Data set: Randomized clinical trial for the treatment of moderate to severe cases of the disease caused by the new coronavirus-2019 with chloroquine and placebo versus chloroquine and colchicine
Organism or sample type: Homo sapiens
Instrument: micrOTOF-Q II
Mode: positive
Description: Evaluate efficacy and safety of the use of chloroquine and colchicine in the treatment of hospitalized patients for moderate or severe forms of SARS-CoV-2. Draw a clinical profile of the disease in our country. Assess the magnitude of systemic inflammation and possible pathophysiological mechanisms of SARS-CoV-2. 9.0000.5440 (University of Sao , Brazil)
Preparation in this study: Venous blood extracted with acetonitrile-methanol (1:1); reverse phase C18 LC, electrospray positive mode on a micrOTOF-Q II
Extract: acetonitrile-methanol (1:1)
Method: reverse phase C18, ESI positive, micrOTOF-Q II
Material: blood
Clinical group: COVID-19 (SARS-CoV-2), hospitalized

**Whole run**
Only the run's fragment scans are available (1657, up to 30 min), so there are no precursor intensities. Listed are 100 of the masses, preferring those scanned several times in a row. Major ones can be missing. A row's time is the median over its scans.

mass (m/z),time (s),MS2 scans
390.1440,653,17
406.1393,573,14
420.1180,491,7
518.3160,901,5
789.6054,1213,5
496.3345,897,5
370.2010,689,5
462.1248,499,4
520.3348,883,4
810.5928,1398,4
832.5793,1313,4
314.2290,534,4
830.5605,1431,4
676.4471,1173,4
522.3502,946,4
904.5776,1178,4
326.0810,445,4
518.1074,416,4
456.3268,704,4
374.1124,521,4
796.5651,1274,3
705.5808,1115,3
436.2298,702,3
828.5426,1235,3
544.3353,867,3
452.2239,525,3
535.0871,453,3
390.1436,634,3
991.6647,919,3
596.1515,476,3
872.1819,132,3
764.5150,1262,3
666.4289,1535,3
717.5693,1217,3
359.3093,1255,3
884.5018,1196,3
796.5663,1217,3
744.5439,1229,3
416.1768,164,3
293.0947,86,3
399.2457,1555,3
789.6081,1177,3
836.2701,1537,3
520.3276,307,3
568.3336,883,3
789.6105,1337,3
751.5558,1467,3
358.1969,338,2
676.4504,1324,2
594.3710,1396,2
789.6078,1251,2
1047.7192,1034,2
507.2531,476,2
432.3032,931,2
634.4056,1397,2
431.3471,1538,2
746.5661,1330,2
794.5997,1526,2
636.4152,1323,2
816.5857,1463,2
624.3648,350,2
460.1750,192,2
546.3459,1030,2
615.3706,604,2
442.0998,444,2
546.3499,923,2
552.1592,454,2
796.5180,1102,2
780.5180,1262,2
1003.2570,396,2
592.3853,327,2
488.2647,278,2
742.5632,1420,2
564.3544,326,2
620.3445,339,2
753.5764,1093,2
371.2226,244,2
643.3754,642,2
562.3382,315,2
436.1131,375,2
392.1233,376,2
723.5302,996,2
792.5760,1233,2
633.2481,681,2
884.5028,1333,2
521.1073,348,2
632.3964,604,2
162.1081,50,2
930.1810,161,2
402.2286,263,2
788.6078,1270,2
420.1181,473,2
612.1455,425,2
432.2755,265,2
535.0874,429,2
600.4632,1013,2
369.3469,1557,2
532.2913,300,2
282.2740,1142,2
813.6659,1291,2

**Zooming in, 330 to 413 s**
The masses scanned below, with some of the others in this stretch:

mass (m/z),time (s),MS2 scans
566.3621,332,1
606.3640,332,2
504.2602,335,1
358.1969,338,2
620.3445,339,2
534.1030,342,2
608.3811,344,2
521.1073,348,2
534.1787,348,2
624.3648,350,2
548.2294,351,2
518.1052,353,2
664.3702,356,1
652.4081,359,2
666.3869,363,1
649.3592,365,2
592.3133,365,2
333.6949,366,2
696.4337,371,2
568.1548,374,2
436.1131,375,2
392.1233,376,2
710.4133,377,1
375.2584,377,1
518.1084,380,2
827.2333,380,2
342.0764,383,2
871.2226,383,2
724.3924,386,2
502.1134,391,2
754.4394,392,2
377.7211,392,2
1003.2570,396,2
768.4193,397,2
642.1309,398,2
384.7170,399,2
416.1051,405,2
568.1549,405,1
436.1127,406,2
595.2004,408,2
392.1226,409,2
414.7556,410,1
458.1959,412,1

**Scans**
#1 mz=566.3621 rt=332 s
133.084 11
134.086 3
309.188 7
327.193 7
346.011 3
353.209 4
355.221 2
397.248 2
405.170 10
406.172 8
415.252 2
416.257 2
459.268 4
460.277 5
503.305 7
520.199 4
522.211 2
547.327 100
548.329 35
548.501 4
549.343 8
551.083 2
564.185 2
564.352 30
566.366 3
Tentative composition C24H54NO13+. What was isolated is the M+2 isotope of that ion.

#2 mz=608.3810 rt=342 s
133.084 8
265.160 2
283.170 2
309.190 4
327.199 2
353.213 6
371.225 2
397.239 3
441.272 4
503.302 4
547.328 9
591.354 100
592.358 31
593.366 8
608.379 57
[M+NH4]+ of C26H54O14, probably HO-PEG13-OH, OCCOCCOCCOCCOCCOCCOCCOCCOCCOCCOCCOCCOCCO.
Candidates for C26H54O14 [M+NH4]+, with the chance of each: HO-PEG13-OH, OCCOCCOCCOCCOCCOCCOCCOCCOCCOCCOCCOCCOCCO (0.75); not listed (0.25)
Peaks: m/z 309.190 C14H29O7+; m/z 503.302 C22H47O12+ (loss of C4H11NO2); m/z 547.328 C24H51O13+ (loss of C2H7NO); m/z 591.354 C26H55O14+ (loss of NH3); m/z 608.379 C26H58NO14+ precursor

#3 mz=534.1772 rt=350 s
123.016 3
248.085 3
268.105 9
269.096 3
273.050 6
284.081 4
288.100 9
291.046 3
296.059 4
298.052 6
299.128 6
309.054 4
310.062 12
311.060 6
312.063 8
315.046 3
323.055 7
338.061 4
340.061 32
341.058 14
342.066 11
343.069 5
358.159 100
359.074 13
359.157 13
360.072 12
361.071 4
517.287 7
Tentative formulas, best first: C26H32NO9S+ 0.25.

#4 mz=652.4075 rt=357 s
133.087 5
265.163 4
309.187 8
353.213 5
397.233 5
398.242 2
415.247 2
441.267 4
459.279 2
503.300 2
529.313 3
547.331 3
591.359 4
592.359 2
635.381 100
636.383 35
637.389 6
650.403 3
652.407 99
Composition C28H62NO15+; not identified further.
Peaks: m/z 133.087 C6H13O3+; m/z 309.187 C14H29O7+; m/z 591.359 C26H55O14+ (loss of C2H7NO); m/z 635.381 C28H59O15+ (loss of NH3); m/z 652.407 C28H62NO15+ precursor

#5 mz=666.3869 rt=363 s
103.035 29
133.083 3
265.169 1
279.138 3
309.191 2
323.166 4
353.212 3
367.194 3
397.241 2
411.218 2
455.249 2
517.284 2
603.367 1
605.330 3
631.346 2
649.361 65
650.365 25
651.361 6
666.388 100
Tentative composition C28H60NO16+.
Peaks: m/z 279.138 C19H19O2+; m/z 605.330 C26H53O15+ (loss of C2H7NO); m/z 649.361 C28H57O16+ (loss of NH3); m/z 666.388 C28H60NO16+ precursor

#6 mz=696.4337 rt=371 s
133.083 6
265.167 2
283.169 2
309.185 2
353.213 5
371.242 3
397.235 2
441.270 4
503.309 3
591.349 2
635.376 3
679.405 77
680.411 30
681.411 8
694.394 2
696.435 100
Tentative composition C30H66NO16+.
Peaks: m/z 679.405 C30H63O16+ (loss of NH3); m/z 696.435 C30H66NO16+ precursor

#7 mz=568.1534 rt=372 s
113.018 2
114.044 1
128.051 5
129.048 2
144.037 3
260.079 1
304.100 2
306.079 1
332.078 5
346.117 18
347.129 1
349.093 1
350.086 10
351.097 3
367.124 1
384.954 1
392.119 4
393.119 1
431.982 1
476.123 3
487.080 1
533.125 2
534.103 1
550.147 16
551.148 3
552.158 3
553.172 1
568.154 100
Mass differences fit H2O to 550.147, C6H8O6 to 392.119.

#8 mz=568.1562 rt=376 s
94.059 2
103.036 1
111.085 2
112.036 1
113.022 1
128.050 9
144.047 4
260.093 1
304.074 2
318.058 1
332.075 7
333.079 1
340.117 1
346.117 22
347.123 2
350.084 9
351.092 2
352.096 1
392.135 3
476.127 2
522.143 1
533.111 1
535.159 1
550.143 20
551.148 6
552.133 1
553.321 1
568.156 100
Formula only (level 4): C26H20F3N7O5, [M+H]+.
Peaks: m/z 103.036 C5H5F2+; m/z 144.047 C3H8F2NO3+; m/z 550.143 C26H19F3N7O4+ (loss of H2O); m/z 568.156 C26H21F3N7O5+ precursor

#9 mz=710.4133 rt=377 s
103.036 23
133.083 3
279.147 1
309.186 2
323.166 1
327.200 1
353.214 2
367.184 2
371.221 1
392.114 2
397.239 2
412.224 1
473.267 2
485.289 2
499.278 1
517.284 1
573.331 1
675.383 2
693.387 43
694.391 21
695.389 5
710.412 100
Mass differences fit NH3 to 693.387. Tentative formulas, best first: C43H56N3O6+ 0.19; C36H60N3O11+ 0.10.

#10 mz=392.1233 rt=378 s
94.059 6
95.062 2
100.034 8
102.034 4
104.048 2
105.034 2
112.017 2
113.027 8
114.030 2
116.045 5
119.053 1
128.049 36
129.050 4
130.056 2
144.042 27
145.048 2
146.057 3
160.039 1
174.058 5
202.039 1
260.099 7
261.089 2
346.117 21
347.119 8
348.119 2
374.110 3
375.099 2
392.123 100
Mass differences fit CH2O2 to 346.117. Fragments with one fitting formula: 102.034 C7H4N+.

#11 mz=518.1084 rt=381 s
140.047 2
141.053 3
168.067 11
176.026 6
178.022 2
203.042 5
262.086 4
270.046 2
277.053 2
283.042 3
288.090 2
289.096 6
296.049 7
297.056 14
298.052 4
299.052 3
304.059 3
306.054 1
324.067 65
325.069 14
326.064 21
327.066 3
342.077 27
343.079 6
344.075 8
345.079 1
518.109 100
Tentatively 1-hydroxymidazolam beta-glucuronide, O=C(O)C1OC(OCc2ncc3n2-c2ccc(Cl)cc2C(c2ccccc2F)=NC3)C(O)C(O)C1O or a related isomer (C24H21ClFN3O7, [M+H]+).
Peaks: m/z 141.053 C7H9O3+; m/z 203.042 C4H12ClN2O5+; m/z 283.042 C16H9ClFN2+; m/z 518.109 C24H22ClFN3O7+ precursor

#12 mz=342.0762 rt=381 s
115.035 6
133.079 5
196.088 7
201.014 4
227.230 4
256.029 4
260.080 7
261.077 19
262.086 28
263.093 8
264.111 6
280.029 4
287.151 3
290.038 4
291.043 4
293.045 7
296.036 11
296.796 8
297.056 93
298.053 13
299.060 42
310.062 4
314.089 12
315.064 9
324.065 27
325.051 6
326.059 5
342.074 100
Mass differences fit H2O to 324.065, CH3NO to 297.056, C2H6O to 296.036.

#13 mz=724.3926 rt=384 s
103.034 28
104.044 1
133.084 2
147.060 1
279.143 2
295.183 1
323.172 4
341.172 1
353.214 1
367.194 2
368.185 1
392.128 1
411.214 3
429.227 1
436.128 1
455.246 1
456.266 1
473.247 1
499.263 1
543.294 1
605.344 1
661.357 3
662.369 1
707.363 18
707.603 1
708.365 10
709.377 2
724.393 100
Mass differences fit NH3 to 707.363. Tentative formulas, best first: C46H53F3NO3+ 0.32; C44H52F2N3O4+ 0.12; C41H53F3N3O5+ 0.09.

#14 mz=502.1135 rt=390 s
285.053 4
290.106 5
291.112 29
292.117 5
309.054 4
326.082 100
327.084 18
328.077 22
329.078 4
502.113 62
Tentatively Cc1n2c(c[n+]1C1OC(C(=O)[O-])C(O)C(O)C1O)CN=C(c1ccccc1F)c1cc(Cl)ccc1-2 (C24H21ClFN3O6, [M+H]+).
Candidates for C24H21ClFN3O6 [M+H]+, with the chance of each: Cc1n2c(c[n+]1C1OC(C(=O)[O-])C(O)C(O)C1O)CN=C(c1ccccc1F)c1cc(Cl)ccc1-2 (0.68); not listed (0.32)

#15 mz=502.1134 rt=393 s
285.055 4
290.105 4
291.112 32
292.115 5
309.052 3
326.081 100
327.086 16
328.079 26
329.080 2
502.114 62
Tentatively Cc1n2c(c[n+]1C1OC(C(=O)[O-])C(O)C(O)C1O)CN=C(c1ccccc1F)c1cc(Cl)ccc1-2 (C24H21ClFN3O6, [M+H]+).
Candidates for C24H21ClFN3O6 [M+H]+, with the chance of each: Cc1n2c(c[n+]1C1OC(C(=O)[O-])C(O)C(O)C1O)CN=C(c1ccccc1F)c1cc(Cl)ccc1-2 (0.68); not listed (0.32)

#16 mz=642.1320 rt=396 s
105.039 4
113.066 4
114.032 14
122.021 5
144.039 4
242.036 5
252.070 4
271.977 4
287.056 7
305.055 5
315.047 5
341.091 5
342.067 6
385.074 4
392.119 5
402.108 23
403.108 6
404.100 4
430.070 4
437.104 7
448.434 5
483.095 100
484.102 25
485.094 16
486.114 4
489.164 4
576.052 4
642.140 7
Tentative formulas, best first: C26H28NO18+ 0.13.

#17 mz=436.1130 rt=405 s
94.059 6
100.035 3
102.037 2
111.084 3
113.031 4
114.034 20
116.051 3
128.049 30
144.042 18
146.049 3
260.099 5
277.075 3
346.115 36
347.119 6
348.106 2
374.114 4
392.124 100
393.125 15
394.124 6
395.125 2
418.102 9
Mass differences fit CO2 to 392.124. Fragments with one fitting formula: 128.049 C9H6N+. Tentative formulas, best first: C17H23N3NaO7S+ 0.11.

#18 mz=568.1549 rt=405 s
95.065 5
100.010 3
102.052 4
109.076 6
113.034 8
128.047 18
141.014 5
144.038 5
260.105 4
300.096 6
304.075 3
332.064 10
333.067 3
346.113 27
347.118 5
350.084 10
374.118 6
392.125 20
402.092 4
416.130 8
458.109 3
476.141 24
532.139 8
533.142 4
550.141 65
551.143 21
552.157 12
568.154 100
Mass differences fit H2O to 550.141, C6H8O6 to 392.125. Fragments with one fitting formula: 109.076 C6H9N2+. Tentative formulas, best first: C28H24F2N3O8+ 0.20.

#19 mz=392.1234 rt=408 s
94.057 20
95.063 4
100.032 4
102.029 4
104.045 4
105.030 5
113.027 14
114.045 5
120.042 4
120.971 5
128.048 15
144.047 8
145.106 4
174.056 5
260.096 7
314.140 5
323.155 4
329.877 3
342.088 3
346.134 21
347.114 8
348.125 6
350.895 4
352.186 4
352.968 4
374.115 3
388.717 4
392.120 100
Mass differences fit H2O to 374.115.

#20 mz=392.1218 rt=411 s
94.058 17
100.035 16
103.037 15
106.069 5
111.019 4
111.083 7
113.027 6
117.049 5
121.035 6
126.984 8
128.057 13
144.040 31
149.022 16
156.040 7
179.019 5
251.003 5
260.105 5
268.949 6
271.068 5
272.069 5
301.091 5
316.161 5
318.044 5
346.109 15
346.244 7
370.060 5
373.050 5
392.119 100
Fragments with one fitting formula: 103.037 C4H7O3+. Tentative formulas, best first: C16H21F3N3O3S+ 0.21.

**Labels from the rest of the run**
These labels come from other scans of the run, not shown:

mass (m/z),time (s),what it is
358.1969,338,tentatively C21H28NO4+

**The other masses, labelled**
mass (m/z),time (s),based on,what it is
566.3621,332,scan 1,perhaps an isotope peak of C24H54NO13+
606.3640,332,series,"probably a PEG-type polymer or detergent, in a series with steps of C2H4O"
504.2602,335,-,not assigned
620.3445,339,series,"probably a PEG-type polymer or detergent, in a series with steps of C2H4O"
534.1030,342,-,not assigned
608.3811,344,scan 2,"likely HO-PEG13-OH, C26H54O14 [M+NH4]+, usually a lab contaminant"
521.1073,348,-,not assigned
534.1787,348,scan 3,not assigned
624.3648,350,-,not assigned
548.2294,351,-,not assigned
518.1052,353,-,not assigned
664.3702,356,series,"probably a PEG-type polymer or detergent, in a series with steps of C2H4O"
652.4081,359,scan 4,"C28H62NO15+, in a PEG-type series, so probably a contaminant"
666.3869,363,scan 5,tentatively C28H60NO16+
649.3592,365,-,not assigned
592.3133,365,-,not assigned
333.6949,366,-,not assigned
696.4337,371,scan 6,"tentatively C30H66NO16+, in a PEG-type series, so probably a contaminant"
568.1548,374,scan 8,probably C26H20F3N7O5 [M+H]+
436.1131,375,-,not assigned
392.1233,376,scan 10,not assigned
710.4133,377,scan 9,not assigned
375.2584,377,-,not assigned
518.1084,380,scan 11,"tentatively 1-hydroxymidazolam beta-glucuronide or an isomer, C24H21ClFN3O7 [M+H]+"
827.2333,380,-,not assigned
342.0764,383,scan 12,not assigned
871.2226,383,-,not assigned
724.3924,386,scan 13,not assigned
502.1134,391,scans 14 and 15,"tentatively Cc1n2c(c[n+]1C1OC(C(=O)[O-])C(O)C(O)C1O)CN=C(c1ccccc1F)c1cc(Cl)ccc1-2, C24H21ClFN3O6 [M+H]+"
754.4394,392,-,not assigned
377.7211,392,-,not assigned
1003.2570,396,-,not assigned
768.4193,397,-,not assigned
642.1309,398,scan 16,not assigned
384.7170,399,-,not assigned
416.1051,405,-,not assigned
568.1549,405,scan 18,not assigned
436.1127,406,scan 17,not assigned
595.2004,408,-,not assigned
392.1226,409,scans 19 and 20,not assigned
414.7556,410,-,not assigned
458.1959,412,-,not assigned